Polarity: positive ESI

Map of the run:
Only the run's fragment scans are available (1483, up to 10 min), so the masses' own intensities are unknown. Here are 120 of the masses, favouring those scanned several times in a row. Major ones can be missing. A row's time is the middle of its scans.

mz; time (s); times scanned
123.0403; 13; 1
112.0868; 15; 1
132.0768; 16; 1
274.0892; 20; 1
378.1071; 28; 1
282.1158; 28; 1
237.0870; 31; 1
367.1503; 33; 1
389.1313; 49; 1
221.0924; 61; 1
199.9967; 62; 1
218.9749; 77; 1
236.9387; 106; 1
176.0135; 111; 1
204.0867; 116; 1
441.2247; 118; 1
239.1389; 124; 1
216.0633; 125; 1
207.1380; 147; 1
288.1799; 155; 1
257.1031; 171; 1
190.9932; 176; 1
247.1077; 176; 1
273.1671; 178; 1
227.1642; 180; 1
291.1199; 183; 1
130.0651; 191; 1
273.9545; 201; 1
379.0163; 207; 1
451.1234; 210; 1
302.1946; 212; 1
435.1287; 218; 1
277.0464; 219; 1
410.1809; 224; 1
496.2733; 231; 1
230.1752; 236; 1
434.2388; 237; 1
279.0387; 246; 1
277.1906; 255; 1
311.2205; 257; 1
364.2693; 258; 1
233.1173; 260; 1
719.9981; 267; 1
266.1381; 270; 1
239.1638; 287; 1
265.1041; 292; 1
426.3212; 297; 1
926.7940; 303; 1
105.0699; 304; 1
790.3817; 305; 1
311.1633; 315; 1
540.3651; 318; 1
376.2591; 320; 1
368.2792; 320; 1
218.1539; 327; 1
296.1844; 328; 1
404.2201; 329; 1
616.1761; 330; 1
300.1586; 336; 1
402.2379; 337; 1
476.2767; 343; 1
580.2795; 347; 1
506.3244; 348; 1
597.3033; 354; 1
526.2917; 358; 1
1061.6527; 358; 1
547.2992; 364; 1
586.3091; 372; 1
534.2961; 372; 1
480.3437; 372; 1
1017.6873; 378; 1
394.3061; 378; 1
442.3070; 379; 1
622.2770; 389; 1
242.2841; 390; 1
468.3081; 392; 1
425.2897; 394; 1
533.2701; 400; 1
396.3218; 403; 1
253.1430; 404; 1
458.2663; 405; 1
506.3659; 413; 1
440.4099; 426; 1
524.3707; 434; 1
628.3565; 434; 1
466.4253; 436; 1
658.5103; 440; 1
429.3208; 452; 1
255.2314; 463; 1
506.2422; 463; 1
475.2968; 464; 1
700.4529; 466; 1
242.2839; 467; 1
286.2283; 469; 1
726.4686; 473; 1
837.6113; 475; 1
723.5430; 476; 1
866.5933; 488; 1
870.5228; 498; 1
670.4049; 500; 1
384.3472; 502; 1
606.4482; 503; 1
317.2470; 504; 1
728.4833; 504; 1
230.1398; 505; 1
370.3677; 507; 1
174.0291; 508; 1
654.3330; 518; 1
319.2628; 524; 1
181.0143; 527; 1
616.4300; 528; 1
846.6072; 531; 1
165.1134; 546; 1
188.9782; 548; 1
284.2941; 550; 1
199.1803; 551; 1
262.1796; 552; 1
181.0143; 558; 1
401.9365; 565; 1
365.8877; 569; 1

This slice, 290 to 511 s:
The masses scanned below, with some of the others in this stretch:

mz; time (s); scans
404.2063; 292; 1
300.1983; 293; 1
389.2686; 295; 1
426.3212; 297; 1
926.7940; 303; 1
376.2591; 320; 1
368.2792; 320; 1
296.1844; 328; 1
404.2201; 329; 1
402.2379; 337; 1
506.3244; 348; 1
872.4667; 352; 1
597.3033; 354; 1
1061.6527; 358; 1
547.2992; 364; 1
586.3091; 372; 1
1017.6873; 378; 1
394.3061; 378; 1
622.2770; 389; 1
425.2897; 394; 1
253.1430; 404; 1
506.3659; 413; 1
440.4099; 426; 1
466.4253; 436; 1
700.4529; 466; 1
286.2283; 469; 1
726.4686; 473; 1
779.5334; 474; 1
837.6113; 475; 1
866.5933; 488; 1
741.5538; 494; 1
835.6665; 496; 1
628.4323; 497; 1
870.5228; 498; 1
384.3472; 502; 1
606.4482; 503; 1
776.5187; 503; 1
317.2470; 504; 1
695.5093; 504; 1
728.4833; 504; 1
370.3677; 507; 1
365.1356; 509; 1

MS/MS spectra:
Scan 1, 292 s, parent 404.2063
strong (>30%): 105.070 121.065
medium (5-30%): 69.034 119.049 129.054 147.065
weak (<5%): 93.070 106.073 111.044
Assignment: Likely formula C22H26O6 ([M+NH4]+, ion C22H30NO6+).
Peak formulas, by exact mass: 69.034 = C4H5O+; 93.070 = C7H9+; 105.070 = C8H9+; 119.049 = C8H7O+; 121.065 = C8H9O+; 129.054 = C6H9O3+; 147.065 = C6H11O4+
Chance of each structure for C22H26O6 [M+NH4]+: Cc1ccc(C2OC3COC(c4ccc(C)cc4)OC3C(C(O)CO)O2)cc1 (47%); Cc1ccc(C2OCC(C(O)C(O)C3COC(c4ccc(C)cc4)O3)O2)cc1 (9%); Cc1ccccc1C1OC2COC(c3ccccc3C)OC2C(C(O)CO)O1 (4%); Cc1ccc(C2OCC(C3OC(c4ccc(C)cc4)OC3C(O)CO)O2)cc1 (3%); other (37%)

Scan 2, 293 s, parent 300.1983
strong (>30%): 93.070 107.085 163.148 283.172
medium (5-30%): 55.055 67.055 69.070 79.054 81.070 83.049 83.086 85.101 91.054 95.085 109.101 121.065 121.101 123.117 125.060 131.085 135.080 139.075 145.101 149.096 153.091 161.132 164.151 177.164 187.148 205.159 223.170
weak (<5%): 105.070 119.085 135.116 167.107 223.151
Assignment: Ion formula C16H30NO2S+; adduct and structure open.
Peak formulas, by exact mass: 55.055 = C4H7+; 67.055 = C5H7+; 69.070 = C5H9+; 79.054 = C6H7+; 81.070 = C6H9+; 83.049 = C5H7O+; 83.086 = C6H11+; 85.101 = C6H13+; 91.054 = C7H7+; 93.070 = C7H9+; 95.085 = C7H11+; 105.070 = C8H9+; 107.085 = C8H11+; 109.101 = C8H13+; 119.085 = C9H11+; 121.065 = C8H9O+; 121.101 = C9H13+; 123.117 = C9H15+; 125.060 = C7H9O2+; 131.085 = C10H11+; 135.080 = C9H11O+; 135.116 = C10H15+; 139.075 = C8H11O2+; 145.101 = C11H13+; 149.096 = C10H13O+; 153.091 = C9H13O2+; 161.132 = C12H17+; 163.148 = C12H19+; 167.107 = C10H15O2+; 177.164 = C13H21+; 187.148 = C14H19+; 205.159 = C14H21O+; 223.170 = C14H23O2+ loss of C2H7NS; 283.172 = C16H27O2S+ loss of NH3

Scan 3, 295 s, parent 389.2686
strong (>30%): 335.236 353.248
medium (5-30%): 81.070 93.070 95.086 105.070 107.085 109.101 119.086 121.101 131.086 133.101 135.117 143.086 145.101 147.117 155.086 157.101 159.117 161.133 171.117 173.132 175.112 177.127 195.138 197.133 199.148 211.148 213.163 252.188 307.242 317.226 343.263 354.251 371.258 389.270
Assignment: Ion formula C24H37O4+; adduct and structure open.
Peak formulas, by exact mass: 81.070 = C6H9+; 93.070 = C7H9+; 95.086 = C7H11+; 105.070 = C8H9+; 107.085 = C8H11+; 109.101 = C8H13+; 119.086 = C9H11+; 121.101 = C9H13+; 131.086 = C10H11+; 133.101 = C10H13+; 135.117 = C10H15+; 143.086 = C11H11+; 145.101 = C11H13+; 147.117 = C11H15+; 155.086 = C12H11+; 157.101 = C12H13+; 159.117 = C12H15+; 161.133 = C12H17+; 171.117 = C13H15+; 173.132 = C13H17+; 175.112 = C12H15O+; 177.127 = C12H17O+; 195.138 = C12H19O2+; 197.133 = C15H17+; 199.148 = C15H19+; 211.148 = C16H19+; 213.163 = C16H21+; 307.242 = C23H31+; 317.226 = C24H29+; 335.236 = C24H31O+ loss of 3 H2O; 343.263 = C23H35O2+ loss of CH2O2; 353.248 = C24H33O2+ loss of 2 H2O; 371.258 = C24H35O3+ loss of H2O; 389.270 = precursor

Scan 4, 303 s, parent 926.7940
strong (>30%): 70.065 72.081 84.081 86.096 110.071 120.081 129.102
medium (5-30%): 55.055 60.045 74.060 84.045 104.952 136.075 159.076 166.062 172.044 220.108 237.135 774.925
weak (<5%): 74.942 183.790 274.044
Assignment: Small ions: 159.076 C6H11N2O3+, 129.102 C6H13N2O+, 120.081 C8H10N+, 110.071 C5H8N3+, 86.096 C5H12N+, 84.081 C5H10N+, 84.045 C4H6NO+, 74.060 C3H8NO+, 72.081 C4H10N+, 70.065 C4H8N+, 60.045 C2H6NO+, 55.055 C4H7+. Possible markers: 120.081 (phenylalanine immonium), 110.071 (histidine immonium), 86.096 (leucine or isoleucine immonium).

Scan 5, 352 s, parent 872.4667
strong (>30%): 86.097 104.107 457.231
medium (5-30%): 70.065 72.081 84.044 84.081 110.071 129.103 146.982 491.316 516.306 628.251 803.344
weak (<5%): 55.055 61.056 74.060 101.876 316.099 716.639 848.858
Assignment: Small ions: 110.071 C5H8N3+, 104.107 C5H14NO+, 86.097 C5H12N+, 84.081 C5H10N+, 84.044 C4H6NO+, 72.081 C4H10N+, 70.065 C4H8N+. Possible markers: 104.107 (choline), 86.097 (leucine or isoleucine immonium).

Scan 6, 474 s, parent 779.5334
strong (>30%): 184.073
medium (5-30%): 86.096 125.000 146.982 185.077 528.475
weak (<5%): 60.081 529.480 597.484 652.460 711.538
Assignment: Best ion formula, uncertain: C43H76N2O8P+. Another ion of the same compound would help confirm this.
Peak formulas, by exact mass: 86.096 = C5H12N+; 125.000 = C2H6O4P+; 184.073 = C5H15NO4P+

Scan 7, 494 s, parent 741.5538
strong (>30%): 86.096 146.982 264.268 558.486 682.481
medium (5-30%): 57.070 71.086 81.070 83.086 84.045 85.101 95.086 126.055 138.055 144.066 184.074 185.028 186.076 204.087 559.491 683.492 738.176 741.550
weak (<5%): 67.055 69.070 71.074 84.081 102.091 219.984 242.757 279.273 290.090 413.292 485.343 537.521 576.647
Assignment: Likely formula C41H77N2O7P ([M+H]+, ion C41H78N2O7P+). A better scan would help confirm this.
Peak formulas, by exact mass: 57.070 = C4H9+; 67.055 = C5H7+; 69.070 = C5H9+; 71.086 = C5H11+; 81.070 = C6H9+; 83.086 = C6H11+; 84.045 = C4H6NO+; 84.081 = C5H10N+; 85.101 = C6H13+; 86.096 = C5H12N+; 95.086 = C7H11+; 102.091 = C5H12NO+; 126.055 = C6H8NO2+; 138.055 = C7H8NO2+; 144.066 = C6H10NO3+; 184.074 = C5H15NO4P+; 264.268 = C18H34N+; 682.481 = C38H69NO7P+ loss of C3H9N; 741.550 = precursor

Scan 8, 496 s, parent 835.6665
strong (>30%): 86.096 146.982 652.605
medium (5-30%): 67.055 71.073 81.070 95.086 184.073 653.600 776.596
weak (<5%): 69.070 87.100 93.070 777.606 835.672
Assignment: Likely formula C47H93N2O6P ([M+Na]+, ion C47H93N2NaO6P+).
Peak formulas, by exact mass: 67.055 = C5H7+; 69.070 = C5H9+; 81.070 = C6H9+; 86.096 = C5H12N+; 95.086 = C7H11+; 146.982 = C2H5NaO4P+; 652.605 = C44H78NO2+; 776.596 = C44H84NNaO6P+ loss of C3H9N; 835.672 = precursor

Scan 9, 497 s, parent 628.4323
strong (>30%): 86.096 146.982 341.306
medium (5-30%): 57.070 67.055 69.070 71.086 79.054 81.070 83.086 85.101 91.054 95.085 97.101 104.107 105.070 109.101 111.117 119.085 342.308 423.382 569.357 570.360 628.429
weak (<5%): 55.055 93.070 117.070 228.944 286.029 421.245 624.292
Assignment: Likely formula C32H64NO7P ([M+Na]+, ion C32H64NNaO7P+).
Peak formulas, by exact mass: 55.055 = C4H7+; 57.070 = C4H9+; 67.055 = C5H7+; 69.070 = C5H9+; 71.086 = C5H11+; 79.054 = C6H7+; 81.070 = C6H9+; 83.086 = C6H11+; 85.101 = C6H13+; 86.096 = C5H12N+; 91.054 = C7H7+; 93.070 = C7H9+; 95.085 = C7H11+; 97.101 = C7H13+; 104.107 = C5H14NO+; 105.070 = C8H9+; 109.101 = C8H13+; 111.117 = C8H15+; 117.070 = C9H9+; 119.085 = C9H11+; 146.982 = C2H5NaO4P+; 341.306 = C21H41O3+; 569.357 = C29H55NaO7P+ loss of C3H9N; 628.429 = precursor

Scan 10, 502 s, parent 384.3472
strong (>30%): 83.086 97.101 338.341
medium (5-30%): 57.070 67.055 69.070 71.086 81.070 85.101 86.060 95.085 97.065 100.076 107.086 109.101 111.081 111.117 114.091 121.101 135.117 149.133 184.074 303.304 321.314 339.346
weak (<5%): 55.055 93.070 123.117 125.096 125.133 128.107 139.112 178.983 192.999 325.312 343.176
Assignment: Likely formula C23H45NO3 ([M+H]+, ion C23H46NO3+).
Peak formulas, by exact mass: 57.070 = C4H9+; 67.055 = C5H7+; 69.070 = C5H9+; 71.086 = C5H11+; 81.070 = C6H9+; 83.086 = C6H11+; 85.101 = C6H13+; 86.060 = C4H8NO+; 93.070 = C7H9+; 95.085 = C7H11+; 97.065 = C6H9O+; 97.101 = C7H13+; 100.076 = C5H10NO+; 107.086 = C8H11+; 109.101 = C8H13+; 111.081 = C7H11O+; 111.117 = C8H15+; 114.091 = C6H12NO+; 121.101 = C9H13+; 123.117 = C9H15+; 125.096 = C8H13O+; 125.133 = C9H17+; 128.107 = C7H14NO+; 135.117 = C10H15+; 149.133 = C11H17+; 303.304 = C22H39+; 321.314 = C22H41O+ loss of CH5NO2; 338.341 = C22H44NO+ loss of CH2O2

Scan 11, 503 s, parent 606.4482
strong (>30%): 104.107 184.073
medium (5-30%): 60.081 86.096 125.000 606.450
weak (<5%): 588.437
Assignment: [M+H]+ of LPC 24:1, C32H64NO7P (rule-based lipid annotation).
Peak formulas, by exact mass: 60.081 = C3H10N+; 86.096 = C5H12N+; 104.107 = C5H14NO+; 125.000 = C2H6O4P+; 184.073 = C5H15NO4P+; 606.450 = precursor

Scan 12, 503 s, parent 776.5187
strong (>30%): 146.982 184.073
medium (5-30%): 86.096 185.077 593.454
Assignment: Ion formula C42H76NNaO8P+; adduct and structure open.
Peak formulas, by exact mass: 86.096 = C5H12N+; 146.982 = C2H5NaO4P+

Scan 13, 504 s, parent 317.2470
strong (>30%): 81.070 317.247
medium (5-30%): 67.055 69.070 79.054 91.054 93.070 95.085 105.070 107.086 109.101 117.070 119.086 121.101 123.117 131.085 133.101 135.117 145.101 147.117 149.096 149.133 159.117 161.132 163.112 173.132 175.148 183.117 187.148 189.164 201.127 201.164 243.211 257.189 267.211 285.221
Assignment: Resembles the [M+H]+ spectrum of FA 20:5 ethyl ester (m/z 331.2632); the precursor differs by -CH2. Formula C21H32O2, [M+H]+. Likely change: one CH2 fewer (demethylated form or lower homolog).
Peak formulas, by exact mass: 67.055 = C5H7+; 69.070 = C5H9+; 79.054 = C6H7+; 81.070 = C6H9+; 91.054 = C7H7+; 93.070 = C7H9+; 95.085 = C7H11+; 105.070 = C8H9+; 107.086 = C8H11+; 109.101 = C8H13+; 117.070 = C9H9+; 119.086 = C9H11+; 121.101 = C9H13+; 123.117 = C9H15+; 131.085 = C10H11+; 133.101 = C10H13+; 135.117 = C10H15+; 145.101 = C11H13+; 147.117 = C11H15+; 149.096 = C10H13O+; 149.133 = C11H17+; 159.117 = C12H15+; 161.132 = C12H17+; 163.112 = C11H15O+; 173.132 = C13H17+; 175.148 = C13H19+; 187.148 = C14H19+; 189.164 = C14H21+; 201.127 = C14H17O+; 201.164 = C15H21+; 243.211 = C18H27+ loss of C3H6O2; 267.211 = C20H27+; 285.221 = C20H29O+ loss of CH4O; 317.247 = precursor

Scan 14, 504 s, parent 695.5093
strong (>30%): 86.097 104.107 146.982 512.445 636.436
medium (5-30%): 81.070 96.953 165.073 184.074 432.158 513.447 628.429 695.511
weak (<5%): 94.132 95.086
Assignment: Likely formula C37H73N2O6P ([M+Na]+, ion C37H73N2NaO6P+). Class: Sphingolipids.
Peak formulas, by exact mass: 81.070 = C6H9+; 86.097 = C5H12N+; 95.086 = C7H11+; 104.107 = C5H14NO+; 146.982 = C2H5NaO4P+; 636.436 = C34H64NNaO6P+ loss of C3H9N; 695.511 = precursor

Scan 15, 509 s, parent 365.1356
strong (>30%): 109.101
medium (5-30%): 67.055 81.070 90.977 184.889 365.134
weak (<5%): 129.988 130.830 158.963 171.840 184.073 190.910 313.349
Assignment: Small ions: 109.101 C8H13+, 81.070 C6H9+, 67.055 C5H7+. Formula candidates: C20H22NaO5+, score 0.11.

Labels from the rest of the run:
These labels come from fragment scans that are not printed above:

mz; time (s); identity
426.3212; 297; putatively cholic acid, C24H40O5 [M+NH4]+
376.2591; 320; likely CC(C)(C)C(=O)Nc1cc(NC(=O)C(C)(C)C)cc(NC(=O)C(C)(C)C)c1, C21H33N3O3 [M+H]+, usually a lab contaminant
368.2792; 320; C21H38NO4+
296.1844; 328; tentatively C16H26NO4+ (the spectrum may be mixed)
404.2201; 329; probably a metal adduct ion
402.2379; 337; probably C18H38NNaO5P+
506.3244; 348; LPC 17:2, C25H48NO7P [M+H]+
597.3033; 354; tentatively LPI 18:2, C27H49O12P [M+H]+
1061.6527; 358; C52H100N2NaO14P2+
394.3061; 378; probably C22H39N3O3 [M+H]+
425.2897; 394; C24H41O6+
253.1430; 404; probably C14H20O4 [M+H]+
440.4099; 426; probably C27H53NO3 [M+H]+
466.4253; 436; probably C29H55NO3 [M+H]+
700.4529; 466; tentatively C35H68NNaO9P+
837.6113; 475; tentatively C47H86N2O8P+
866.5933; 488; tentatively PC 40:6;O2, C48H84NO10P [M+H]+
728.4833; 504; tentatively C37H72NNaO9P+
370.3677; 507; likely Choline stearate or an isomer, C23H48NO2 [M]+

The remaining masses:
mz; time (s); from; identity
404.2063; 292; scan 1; probably C22H26O6 [M+NH4]+
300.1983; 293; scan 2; C16H30NO2S+
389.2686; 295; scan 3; C24H37O4+
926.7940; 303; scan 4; no label
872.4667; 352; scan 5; no label
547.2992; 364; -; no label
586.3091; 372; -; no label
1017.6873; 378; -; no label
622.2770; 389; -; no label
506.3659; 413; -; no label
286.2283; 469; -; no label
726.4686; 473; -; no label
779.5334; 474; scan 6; tentatively C43H76N2O8P+
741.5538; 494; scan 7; probably C41H77N2O7P [M+H]+
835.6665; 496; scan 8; probably C47H93N2O6P [M+Na]+
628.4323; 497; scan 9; probably C32H64NO7P [M+Na]+
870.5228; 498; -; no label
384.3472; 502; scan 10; probably C23H45NO3 [M+H]+
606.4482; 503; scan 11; LPC 24:1, C32H64NO7P [M+H]+
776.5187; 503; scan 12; C42H76NNaO8P+
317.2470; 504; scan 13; probably C21H32O2 [M+H]+
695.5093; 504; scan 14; probably C37H73N2O6P [M+Na]+
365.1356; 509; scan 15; no label